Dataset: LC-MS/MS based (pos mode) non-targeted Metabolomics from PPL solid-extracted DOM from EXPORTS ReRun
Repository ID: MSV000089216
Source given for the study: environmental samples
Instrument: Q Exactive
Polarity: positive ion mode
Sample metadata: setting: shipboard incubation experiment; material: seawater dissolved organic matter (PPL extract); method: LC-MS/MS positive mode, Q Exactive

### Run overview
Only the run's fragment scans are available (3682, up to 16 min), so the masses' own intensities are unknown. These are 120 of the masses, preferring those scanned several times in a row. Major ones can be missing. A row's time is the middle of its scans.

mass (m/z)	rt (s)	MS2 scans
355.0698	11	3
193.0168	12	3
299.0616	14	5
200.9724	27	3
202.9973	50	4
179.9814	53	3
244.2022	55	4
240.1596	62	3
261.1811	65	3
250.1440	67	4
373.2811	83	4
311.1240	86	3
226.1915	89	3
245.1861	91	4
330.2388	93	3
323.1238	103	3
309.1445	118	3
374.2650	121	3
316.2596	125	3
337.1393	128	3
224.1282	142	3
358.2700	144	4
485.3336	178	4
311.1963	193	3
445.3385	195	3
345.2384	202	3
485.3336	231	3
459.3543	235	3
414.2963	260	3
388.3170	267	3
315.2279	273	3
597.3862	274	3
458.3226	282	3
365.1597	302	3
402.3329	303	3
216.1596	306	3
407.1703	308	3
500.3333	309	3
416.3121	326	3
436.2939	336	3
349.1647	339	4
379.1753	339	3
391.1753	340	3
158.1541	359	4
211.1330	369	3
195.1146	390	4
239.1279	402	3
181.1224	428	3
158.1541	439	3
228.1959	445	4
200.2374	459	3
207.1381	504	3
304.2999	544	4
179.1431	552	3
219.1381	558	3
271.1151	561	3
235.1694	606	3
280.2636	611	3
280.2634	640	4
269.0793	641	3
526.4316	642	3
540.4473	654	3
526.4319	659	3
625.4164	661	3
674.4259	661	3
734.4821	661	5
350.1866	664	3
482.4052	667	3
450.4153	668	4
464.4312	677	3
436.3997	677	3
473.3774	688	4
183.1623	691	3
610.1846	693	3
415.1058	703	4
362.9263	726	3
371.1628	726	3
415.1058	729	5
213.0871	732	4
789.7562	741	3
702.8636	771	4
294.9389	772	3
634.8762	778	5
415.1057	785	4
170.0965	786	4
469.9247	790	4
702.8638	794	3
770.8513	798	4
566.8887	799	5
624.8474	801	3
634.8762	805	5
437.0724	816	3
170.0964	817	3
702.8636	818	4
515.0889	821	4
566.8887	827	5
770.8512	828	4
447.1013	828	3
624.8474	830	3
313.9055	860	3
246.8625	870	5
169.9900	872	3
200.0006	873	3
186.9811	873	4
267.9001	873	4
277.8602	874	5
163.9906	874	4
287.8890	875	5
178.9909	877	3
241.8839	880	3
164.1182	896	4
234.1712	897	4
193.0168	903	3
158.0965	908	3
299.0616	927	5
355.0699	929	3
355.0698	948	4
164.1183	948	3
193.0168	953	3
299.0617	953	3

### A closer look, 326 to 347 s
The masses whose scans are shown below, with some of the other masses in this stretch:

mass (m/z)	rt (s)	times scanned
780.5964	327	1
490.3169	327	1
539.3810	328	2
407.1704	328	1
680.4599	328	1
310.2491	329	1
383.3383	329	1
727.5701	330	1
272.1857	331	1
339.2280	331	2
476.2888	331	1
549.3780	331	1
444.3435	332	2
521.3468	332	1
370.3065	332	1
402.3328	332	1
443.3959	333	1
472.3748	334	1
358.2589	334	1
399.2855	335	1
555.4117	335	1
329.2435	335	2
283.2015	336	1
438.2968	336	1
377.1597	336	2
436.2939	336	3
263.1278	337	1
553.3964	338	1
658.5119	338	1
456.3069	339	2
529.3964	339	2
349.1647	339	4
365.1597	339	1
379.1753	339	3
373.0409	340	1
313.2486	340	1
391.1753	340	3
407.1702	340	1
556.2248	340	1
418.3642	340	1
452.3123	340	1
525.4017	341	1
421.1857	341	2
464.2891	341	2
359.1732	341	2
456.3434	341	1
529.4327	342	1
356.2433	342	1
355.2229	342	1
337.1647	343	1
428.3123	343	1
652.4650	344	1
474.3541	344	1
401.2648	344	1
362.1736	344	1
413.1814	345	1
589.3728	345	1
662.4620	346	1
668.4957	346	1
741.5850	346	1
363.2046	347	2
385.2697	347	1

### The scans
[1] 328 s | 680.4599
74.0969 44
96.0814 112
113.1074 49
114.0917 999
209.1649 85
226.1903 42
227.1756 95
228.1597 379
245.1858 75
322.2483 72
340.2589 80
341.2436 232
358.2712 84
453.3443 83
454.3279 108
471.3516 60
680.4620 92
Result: Low-mass fragments fit 114.0917 C6H12NO+, 96.0814 C6H10N+. No formula scored well. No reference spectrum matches.

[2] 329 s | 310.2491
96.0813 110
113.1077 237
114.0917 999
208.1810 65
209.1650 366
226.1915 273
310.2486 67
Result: Likely formula C17H31N3O2 ([M+H]+, ion C17H32N3O2+). (p = 0.98).
Annotated peaks:
  96.0813: C6H10N+
  113.1077: C6H13N2+
  114.0917: C6H12NO+
  208.1810: C12H22N3+
  209.1650: C12H21N2O+
  226.1915: C12H24N3O+
  310.2486: C17H32N3O2+ (precursor)

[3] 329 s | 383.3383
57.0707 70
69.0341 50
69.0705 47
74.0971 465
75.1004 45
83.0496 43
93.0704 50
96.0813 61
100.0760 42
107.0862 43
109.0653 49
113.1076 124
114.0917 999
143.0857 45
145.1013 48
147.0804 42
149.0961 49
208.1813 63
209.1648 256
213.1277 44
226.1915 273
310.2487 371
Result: Low-mass fragments fit 114.0917 C6H12NO+, 113.1076 C6H13N2+, 96.0813 C6H10N+, 74.0971 C4H12N+, 69.0341 C4H5O+. No formula scored well. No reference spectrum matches.

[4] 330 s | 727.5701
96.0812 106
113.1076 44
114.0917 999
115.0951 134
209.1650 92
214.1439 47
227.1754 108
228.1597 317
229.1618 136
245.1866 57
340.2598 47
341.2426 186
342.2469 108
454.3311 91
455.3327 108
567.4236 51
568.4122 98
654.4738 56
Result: Low-mass fragments fit 114.0917 C6H12NO+, 96.0812 C6H10N+. No formula scored well. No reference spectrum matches.

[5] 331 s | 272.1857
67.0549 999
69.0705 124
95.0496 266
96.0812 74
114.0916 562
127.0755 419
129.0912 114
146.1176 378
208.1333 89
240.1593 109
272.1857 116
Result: Ion formula C14H26NO4+; adduct and structure open. (p = 1.00). Likely class: Fatty Acyls.
Annotated peaks:
  67.0549: C5H7+
  69.0705: C5H9+
  95.0496: C6H7O+
  96.0812: C6H10N+
  114.0916: C6H12NO+
  127.0755: C7H11O2+
  129.0912: C7H13O2+
  146.1176: C7H16NO2+
  208.1333: C12H18NO2+
  240.1593: C13H22NO3+
  272.1857: C14H26NO4+ (precursor)

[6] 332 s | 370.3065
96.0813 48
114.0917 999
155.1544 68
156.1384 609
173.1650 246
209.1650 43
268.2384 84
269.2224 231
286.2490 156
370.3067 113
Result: Likely formula C20H39N3O3 ([M+H]+, ion C20H40N3O3+). (p = 0.97).
Annotated peaks:
  96.0813: C6H10N+
  114.0917: C6H12NO+
  155.1544: C9H19N2+
  156.1384: C9H18NO+
  173.1650: C9H21N2O+
  209.1650: C12H21N2O+
  268.2384: C15H30N3O+
  269.2224: C15H29N2O2+
  286.2490: C15H32N3O2+
  370.3067: C20H40N3O3+ (precursor)

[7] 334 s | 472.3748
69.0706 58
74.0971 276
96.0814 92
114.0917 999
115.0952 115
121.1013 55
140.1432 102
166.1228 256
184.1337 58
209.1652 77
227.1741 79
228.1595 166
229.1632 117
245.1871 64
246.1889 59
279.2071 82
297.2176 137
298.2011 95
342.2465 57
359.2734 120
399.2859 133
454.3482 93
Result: Ion formula probably C25H50N3O5+. (p = 0.56).
Annotated peaks:
  69.0706: C5H9+
  74.0971: C4H12N+
  96.0814: C6H10N+
  114.0917: C6H12NO+
  121.1013: C9H13+
  140.1432: C9H18N+
  166.1228: C10H16NO+
  184.1337: C10H18NO2+
  209.1652: C12H21N2O+
  228.1595: C12H22NO3+
  245.1871: C12H25N2O3+
  297.2176: C16H29N2O3+
  399.2859: C21H39N2O5+

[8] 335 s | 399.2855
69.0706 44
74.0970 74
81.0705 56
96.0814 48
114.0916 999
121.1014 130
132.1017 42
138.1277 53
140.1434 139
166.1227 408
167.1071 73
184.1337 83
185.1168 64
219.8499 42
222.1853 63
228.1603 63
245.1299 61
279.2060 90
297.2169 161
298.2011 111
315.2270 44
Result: Likely formula C21H38N2O5 ([M+H]+, ion C21H39N2O5+). (p = 0.85).
Annotated peaks:
  69.0706: C5H9+
  74.0970: C4H12N+
  81.0705: C6H9+
  96.0814: C6H10N+
  114.0916: C6H12NO+
  121.1014: C9H13+
  132.1017: C6H14NO2+
  138.1277: C9H16N+
  140.1434: C9H18N+
  166.1227: C10H16NO+
  167.1071: C10H15O2+
  184.1337: C10H18NO2+
  222.1853: C14H24NO+
  228.1603: C12H22NO3+

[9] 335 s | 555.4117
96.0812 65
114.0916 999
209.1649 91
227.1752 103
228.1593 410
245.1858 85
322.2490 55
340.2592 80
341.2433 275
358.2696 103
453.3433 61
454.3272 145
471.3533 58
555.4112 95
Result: Likely formula C29H54N4O6 ([M+H]+, ion C29H55N4O6+). (p = 0.93).
Structure candidates for C29H54N4O6 [M+H]+, most likely first:
  CCCCC(=O)NCCCCCC(=O)NCCCCCC(=O)NCCCCCC(=O)NCCCCCC(=O)O (in silico): 0.16
  other: 0.84
Annotated peaks:
  96.0812: C6H10N+
  114.0916: C6H12NO+
  209.1649: C12H21N2O+
  227.1752: C12H23N2O2+
  228.1593: C12H22NO3+
  245.1858: C12H25N2O3+
  322.2490: C18H32N3O2+
  555.4112: C29H55N4O6+ (precursor)

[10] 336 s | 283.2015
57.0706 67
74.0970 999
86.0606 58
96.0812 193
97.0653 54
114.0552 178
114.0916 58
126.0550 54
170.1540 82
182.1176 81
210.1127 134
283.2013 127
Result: Likely formula C15H26N2O3 ([M+H]+, ion C15H27N2O3+). (p = 0.74).
Annotated peaks:
  57.0706: C4H9+
  74.0970: C4H12N+
  86.0606: C4H8NO+
  96.0812: C6H10N+
  97.0653: C6H9O+
  114.0552: C5H8NO2+
  114.0916: C6H12NO+
  126.0550: C6H8NO2+
  170.1540: C10H20NO+
  182.1176: C10H16NO2+
  210.1127: C11H16NO3+
  283.2013: C15H27N2O3+ (precursor)

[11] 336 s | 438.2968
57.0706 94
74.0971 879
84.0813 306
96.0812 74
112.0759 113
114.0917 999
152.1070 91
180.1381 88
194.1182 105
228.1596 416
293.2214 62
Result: Ranked ion formulas (unconfirmed): C21H45NO6P+, score 0.62; C23H40N3O5+, score 0.37. Top candidate: [M+H]+ of C21H44NO6P. Under C21H45NO6P+: fragment formulas: 228.1596 C12H22NO3+, 194.1182 C11H16NO2+, 180.1381 C11H18NO+, 152.1070 C9H14NO+, 114.0917 C6H12NO+, 112.0759 C6H10NO+, 96.0812 C6H10N+, 84.0813 C5H10N+, 74.0971 C4H12N+, 57.0706 C4H9+. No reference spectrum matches.

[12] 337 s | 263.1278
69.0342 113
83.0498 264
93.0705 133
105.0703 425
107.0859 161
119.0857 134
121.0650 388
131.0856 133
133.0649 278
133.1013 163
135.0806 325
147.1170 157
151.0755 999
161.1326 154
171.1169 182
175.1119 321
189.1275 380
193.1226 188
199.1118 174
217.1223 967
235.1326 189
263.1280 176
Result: Ion formula C15H19O4+; adduct and structure open. (p = 1.00).
Annotated peaks:
  69.0342: C4H5O+
  83.0498: C5H7O+
  93.0705: C7H9+
  105.0703: C8H9+
  107.0859: C8H11+
  119.0857: C9H11+
  121.0650: C8H9O+
  131.0856: C10H11+
  133.0649: C9H9O+
  133.1013: C10H13+
  135.0806: C9H11O+
  147.1170: C11H15+
  151.0755: C9H11O2+
  161.1326: C12H17+
  171.1169: C13H15+
  175.1119: C12H15O+
  189.1275: C13H17O+
  193.1226: C12H17O2+
  199.1118: C14H15O+
  217.1223: C14H17O2+
  263.1280: C15H19O4+ (precursor)

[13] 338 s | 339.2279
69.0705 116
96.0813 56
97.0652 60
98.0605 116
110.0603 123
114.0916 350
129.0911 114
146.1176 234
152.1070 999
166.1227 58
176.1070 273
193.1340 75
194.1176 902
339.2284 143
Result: Ion formula C18H31N2O4+; adduct and structure open. (p = 0.99). Likely class: Fatty Acyls.
Annotated peaks:
  69.0705: C5H9+
  96.0813: C6H10N+
  97.0652: C6H9O+
  98.0605: C5H8NO+
  110.0603: C6H8NO+
  114.0916: C6H12NO+
  129.0911: C7H13O2+
  146.1176: C7H16NO2+
  152.1070: C9H14NO+
  166.1227: C10H16NO+
  176.1070: C11H14NO+
  193.1340: C11H17N2O+
  194.1176: C11H16NO2+
  339.2284: C18H31N2O4+ (precursor)

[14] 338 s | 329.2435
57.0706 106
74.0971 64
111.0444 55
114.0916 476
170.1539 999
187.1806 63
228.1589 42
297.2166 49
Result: Likely formula C17H32N2O4 ([M+H]+, ion C17H33N2O4+). (p = 0.98).
Annotated peaks:
  57.0706: C4H9+
  74.0971: C4H12N+
  111.0444: C6H7O2+
  114.0916: C6H12NO+
  170.1539: C10H20NO+
  187.1806: C10H23N2O+

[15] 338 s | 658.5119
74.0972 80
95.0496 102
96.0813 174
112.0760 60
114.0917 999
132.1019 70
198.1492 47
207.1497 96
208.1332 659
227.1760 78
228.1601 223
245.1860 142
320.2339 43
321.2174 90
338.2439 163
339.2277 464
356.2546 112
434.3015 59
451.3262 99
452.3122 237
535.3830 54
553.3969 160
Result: Low-mass fragments fit 132.1019 C6H14NO2+, 114.0917 C6H12NO+, 112.0760 C6H10NO+, 96.0813 C6H10N+, 95.0496 C6H7O+. No formula scored well. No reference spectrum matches.

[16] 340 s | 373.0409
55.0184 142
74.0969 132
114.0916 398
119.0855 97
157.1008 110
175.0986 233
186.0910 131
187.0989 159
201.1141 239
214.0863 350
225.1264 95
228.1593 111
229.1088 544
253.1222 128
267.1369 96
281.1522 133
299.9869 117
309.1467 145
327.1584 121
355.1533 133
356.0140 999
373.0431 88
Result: Low-mass fragments fit 119.0855 C9H11+, 114.0916 C6H12NO+, 74.0969 C4H12N+, 55.0184 C3H3O+. No formula scored well. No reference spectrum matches.

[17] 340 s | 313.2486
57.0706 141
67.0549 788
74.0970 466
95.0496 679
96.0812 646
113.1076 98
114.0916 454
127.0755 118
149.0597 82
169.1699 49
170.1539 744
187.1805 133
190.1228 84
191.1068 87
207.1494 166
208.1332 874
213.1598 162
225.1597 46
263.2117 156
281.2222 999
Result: Likely formula C17H32N2O3 ([M+H]+, ion C17H33N2O3+). (p = 0.85).
Annotated peaks:
  57.0706: C4H9+
  67.0549: C5H7+
  74.0970: C4H12N+
  95.0496: C6H7O+
  96.0812: C6H10N+
  113.1076: C6H13N2+
  114.0916: C6H12NO+
  127.0755: C7H11O2+
  149.0597: C9H9O2+
  169.1699: C10H21N2+
  170.1539: C10H20NO+
  187.1805: C10H23N2O+
  213.1598: C11H21N2O2+
  225.1597: C12H21N2O2+
  263.2117: C16H27N2O+

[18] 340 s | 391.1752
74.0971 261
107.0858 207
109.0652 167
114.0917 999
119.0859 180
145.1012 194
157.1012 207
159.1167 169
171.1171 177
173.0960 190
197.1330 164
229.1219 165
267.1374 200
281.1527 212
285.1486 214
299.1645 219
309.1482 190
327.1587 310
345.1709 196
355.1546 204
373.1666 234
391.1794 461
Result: Likely formula C21H26O7 ([M+H]+, ion C21H27O7+). (p = 0.86).
Annotated peaks:
  107.0858: C8H11+
  109.0652: C7H9O+
  119.0859: C9H11+
  145.1012: C11H13+
  157.1012: C12H13+
  159.1167: C12H15+
  171.1171: C13H15+
  173.0960: C12H13O+
  197.1330: C15H17+
  285.1486: C18H21O3+
  299.1645: C19H23O3+
  345.1709: C20H25O5+
  355.1546: C21H23O5+
  373.1666: C21H25O6+
  391.1794: C21H27O7+ (precursor)

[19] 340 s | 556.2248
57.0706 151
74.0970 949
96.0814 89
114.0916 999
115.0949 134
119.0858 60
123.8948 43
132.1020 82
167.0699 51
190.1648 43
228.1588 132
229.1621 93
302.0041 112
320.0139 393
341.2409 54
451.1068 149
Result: Low-mass fragments fit 132.1020 C6H14NO2+, 119.0858 C9H11+, 114.0916 C6H12NO+, 96.0814 C6H10N+, 74.0970 C4H12N+. No formula scored well. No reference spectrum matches.

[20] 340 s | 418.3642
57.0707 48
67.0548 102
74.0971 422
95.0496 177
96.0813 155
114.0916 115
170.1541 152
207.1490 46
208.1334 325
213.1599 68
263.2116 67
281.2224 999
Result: Low-mass fragments fit 170.1541 C10H20NO+, 114.0916 C6H12NO+, 96.0813 C6H10N+, 95.0496 C6H7O+, 74.0971 C4H12N+, 67.0548 C5H7+. No formula scored well. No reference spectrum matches.

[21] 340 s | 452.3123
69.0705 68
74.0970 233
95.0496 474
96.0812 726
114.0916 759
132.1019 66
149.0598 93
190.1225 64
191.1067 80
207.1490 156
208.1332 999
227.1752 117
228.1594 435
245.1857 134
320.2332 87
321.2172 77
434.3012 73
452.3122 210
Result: Likely formula C24H41N3O5 ([M+H]+, ion C24H42N3O5+). (p = 0.79).
Annotated peaks:
  69.0705: C5H9+
  74.0970: C4H12N+
  95.0496: C6H7O+
  96.0812: C6H10N+
  114.0916: C6H12NO+
  132.1019: C6H14NO2+
  149.0598: C9H9O2+
  190.1225: C12H16NO+
  191.1067: C12H15O2+
  207.1490: C12H19N2O+
  208.1332: C12H18NO2+
  227.1752: C12H23N2O2+
  228.1594: C12H22NO3+
  452.3122: C24H42N3O5+ (precursor)

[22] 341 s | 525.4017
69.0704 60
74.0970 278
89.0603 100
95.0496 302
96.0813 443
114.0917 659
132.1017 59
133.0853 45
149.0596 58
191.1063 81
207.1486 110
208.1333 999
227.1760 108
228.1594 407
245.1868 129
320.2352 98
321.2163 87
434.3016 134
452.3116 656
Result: Low-mass fragments fit 114.0917 C6H12NO+, 96.0813 C6H10N+, 95.0496 C6H7O+, 89.0603 C4H9O2+, 74.0970 C4H12N+, 69.0704 C5H9+. No formula scored well. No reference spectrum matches.

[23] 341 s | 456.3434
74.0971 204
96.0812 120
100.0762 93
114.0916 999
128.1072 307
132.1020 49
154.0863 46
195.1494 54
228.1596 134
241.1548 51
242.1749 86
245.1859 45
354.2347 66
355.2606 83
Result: Likely formula C24H45N3O5 ([M+H]+, ion C24H46N3O5+). (p = 0.71).
Annotated peaks:
  74.0971: C4H12N+
  96.0812: C6H10N+
  100.0762: C5H10NO+
  114.0916: C6H12NO+
  128.1072: C7H14NO+
  132.1020: C6H14NO2+
  154.0863: C8H12NO2+
  195.1494: C11H19N2O+
  228.1596: C12H22NO3+
  241.1548: C12H21N2O3+
  242.1749: C13H24NO3+
  245.1859: C12H25N2O3+
  355.2606: C19H35N2O4+

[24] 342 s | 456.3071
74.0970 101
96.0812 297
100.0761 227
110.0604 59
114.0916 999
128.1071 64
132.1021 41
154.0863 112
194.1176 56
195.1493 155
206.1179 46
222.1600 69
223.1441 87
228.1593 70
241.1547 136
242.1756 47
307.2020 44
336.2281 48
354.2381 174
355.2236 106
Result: Low-mass fragments fit 128.1071 C7H14NO+, 114.0916 C6H12NO+, 110.0604 C6H8NO+, 100.0761 C5H10NO+, 96.0812 C6H10N+, 74.0970 C4H12N+. No formula scored well. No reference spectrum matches.

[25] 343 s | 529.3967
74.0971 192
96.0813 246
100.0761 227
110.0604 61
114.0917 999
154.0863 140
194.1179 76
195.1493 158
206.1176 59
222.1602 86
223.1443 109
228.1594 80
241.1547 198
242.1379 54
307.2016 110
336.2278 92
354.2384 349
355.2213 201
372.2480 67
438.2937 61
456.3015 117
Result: Low-mass fragments fit 154.0863 C8H12NO2+, 114.0917 C6H12NO+, 110.0604 C6H8NO+, 100.0761 C5H10NO+, 96.0813 C6H10N+, 74.0971 C4H12N+. No formula scored well. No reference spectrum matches.

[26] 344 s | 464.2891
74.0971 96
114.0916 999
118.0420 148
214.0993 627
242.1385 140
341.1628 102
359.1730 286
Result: Low-mass fragments fit 114.0916 C6H12NO+, 74.0971 C4H12N+. No formula scored well. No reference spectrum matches.

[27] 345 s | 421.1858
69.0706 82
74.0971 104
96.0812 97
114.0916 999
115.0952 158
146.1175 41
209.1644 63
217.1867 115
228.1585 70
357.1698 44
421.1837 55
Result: Ion formula probably C22H29O8+. This scan alone may not settle the call. Some main peaks are unassigned, so the spectrum may be mixed.

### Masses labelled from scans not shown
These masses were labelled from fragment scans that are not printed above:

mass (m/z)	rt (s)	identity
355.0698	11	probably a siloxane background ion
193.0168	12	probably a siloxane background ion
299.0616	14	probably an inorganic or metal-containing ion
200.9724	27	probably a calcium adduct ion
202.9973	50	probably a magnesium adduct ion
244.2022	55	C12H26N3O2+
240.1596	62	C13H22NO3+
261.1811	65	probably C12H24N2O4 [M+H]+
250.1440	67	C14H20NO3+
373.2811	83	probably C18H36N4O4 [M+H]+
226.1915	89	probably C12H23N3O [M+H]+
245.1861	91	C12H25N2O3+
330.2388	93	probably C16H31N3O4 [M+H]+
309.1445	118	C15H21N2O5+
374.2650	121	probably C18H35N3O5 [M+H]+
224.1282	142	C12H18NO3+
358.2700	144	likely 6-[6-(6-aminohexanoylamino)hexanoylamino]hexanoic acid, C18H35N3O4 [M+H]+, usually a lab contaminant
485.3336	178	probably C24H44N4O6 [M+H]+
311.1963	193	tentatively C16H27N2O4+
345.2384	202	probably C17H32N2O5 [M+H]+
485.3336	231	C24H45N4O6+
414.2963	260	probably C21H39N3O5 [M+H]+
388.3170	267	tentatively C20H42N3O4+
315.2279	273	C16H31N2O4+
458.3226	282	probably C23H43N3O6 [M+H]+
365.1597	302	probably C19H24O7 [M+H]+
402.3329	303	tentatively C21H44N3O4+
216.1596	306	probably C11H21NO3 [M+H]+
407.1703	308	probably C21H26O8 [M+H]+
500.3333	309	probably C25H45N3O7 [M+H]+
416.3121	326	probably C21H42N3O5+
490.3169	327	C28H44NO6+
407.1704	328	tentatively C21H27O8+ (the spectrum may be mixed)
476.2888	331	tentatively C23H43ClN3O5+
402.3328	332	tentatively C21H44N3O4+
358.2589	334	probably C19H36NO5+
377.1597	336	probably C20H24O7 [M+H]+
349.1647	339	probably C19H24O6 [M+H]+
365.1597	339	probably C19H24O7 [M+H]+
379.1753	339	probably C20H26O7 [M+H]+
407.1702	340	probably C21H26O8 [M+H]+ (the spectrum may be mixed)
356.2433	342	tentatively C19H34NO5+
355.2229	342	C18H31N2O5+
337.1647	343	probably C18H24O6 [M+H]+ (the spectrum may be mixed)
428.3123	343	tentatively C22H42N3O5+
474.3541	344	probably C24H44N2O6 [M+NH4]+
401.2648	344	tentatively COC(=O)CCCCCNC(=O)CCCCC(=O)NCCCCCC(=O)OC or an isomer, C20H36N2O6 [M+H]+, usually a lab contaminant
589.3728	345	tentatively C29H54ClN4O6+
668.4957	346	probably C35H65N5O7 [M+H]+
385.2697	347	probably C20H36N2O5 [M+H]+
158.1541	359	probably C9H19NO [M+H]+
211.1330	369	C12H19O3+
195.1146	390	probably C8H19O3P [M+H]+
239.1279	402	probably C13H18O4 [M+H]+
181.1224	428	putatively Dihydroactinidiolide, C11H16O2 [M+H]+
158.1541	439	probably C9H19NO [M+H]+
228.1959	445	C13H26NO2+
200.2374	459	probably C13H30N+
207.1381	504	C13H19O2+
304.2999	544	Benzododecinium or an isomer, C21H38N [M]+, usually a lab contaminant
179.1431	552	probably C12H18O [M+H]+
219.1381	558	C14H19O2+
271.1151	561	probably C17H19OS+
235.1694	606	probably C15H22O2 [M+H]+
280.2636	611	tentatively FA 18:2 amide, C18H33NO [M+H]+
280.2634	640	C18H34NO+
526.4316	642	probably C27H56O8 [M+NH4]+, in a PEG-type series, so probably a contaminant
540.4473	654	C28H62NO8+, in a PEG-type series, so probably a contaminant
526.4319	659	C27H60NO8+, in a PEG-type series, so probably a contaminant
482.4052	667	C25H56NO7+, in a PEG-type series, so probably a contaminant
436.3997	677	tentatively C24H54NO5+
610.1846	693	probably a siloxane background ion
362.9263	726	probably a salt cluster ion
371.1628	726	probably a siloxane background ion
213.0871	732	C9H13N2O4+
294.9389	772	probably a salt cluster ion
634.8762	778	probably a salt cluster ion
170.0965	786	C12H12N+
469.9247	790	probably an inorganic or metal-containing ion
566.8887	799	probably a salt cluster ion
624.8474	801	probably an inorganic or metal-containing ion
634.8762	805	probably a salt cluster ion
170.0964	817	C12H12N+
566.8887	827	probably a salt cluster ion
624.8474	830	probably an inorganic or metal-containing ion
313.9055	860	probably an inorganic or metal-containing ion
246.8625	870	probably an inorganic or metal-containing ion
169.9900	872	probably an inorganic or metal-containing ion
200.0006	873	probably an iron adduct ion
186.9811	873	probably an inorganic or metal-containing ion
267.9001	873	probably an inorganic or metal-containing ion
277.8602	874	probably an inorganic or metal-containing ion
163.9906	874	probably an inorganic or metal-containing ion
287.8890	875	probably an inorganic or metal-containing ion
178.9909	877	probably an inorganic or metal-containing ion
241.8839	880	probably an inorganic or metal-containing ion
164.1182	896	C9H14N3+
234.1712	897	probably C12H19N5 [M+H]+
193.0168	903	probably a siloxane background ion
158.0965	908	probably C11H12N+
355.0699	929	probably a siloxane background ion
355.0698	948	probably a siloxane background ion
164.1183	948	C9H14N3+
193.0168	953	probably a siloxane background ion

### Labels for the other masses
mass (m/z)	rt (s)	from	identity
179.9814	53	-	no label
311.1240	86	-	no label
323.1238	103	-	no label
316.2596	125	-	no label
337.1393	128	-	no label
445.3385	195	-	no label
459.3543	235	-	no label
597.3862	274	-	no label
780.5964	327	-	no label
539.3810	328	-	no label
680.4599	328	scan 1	no label
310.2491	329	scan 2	probably C17H31N3O2 [M+H]+
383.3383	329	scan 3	no label
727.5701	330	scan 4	no label
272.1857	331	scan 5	C14H26NO4+
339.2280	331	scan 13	C18H31N2O4+
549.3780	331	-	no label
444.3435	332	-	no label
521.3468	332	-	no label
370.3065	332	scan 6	probably C20H39N3O3 [M+H]+
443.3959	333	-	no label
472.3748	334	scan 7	tentatively C25H50N3O5+
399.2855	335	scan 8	probably C21H38N2O5 [M+H]+
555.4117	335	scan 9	probably C29H54N4O6 [M+H]+
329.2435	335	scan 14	probably C17H32N2O4 [M+H]+
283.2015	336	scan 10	probably C15H26N2O3 [M+H]+
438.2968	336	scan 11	no label
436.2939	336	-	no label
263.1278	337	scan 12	C15H19O4+
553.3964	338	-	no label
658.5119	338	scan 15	no label
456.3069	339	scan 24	no label
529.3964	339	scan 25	no label
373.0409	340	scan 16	no label
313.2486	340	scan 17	probably C17H32N2O3 [M+H]+
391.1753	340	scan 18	probably C21H26O7 [M+H]+
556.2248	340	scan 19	no label
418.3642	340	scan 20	no label
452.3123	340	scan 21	probably C24H41N3O5 [M+H]+
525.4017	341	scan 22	no label
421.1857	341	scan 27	tentatively C22H29O8+ (the spectrum may be mixed)
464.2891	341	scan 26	no label
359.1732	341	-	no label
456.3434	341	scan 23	probably C24H45N3O5 [M+H]+
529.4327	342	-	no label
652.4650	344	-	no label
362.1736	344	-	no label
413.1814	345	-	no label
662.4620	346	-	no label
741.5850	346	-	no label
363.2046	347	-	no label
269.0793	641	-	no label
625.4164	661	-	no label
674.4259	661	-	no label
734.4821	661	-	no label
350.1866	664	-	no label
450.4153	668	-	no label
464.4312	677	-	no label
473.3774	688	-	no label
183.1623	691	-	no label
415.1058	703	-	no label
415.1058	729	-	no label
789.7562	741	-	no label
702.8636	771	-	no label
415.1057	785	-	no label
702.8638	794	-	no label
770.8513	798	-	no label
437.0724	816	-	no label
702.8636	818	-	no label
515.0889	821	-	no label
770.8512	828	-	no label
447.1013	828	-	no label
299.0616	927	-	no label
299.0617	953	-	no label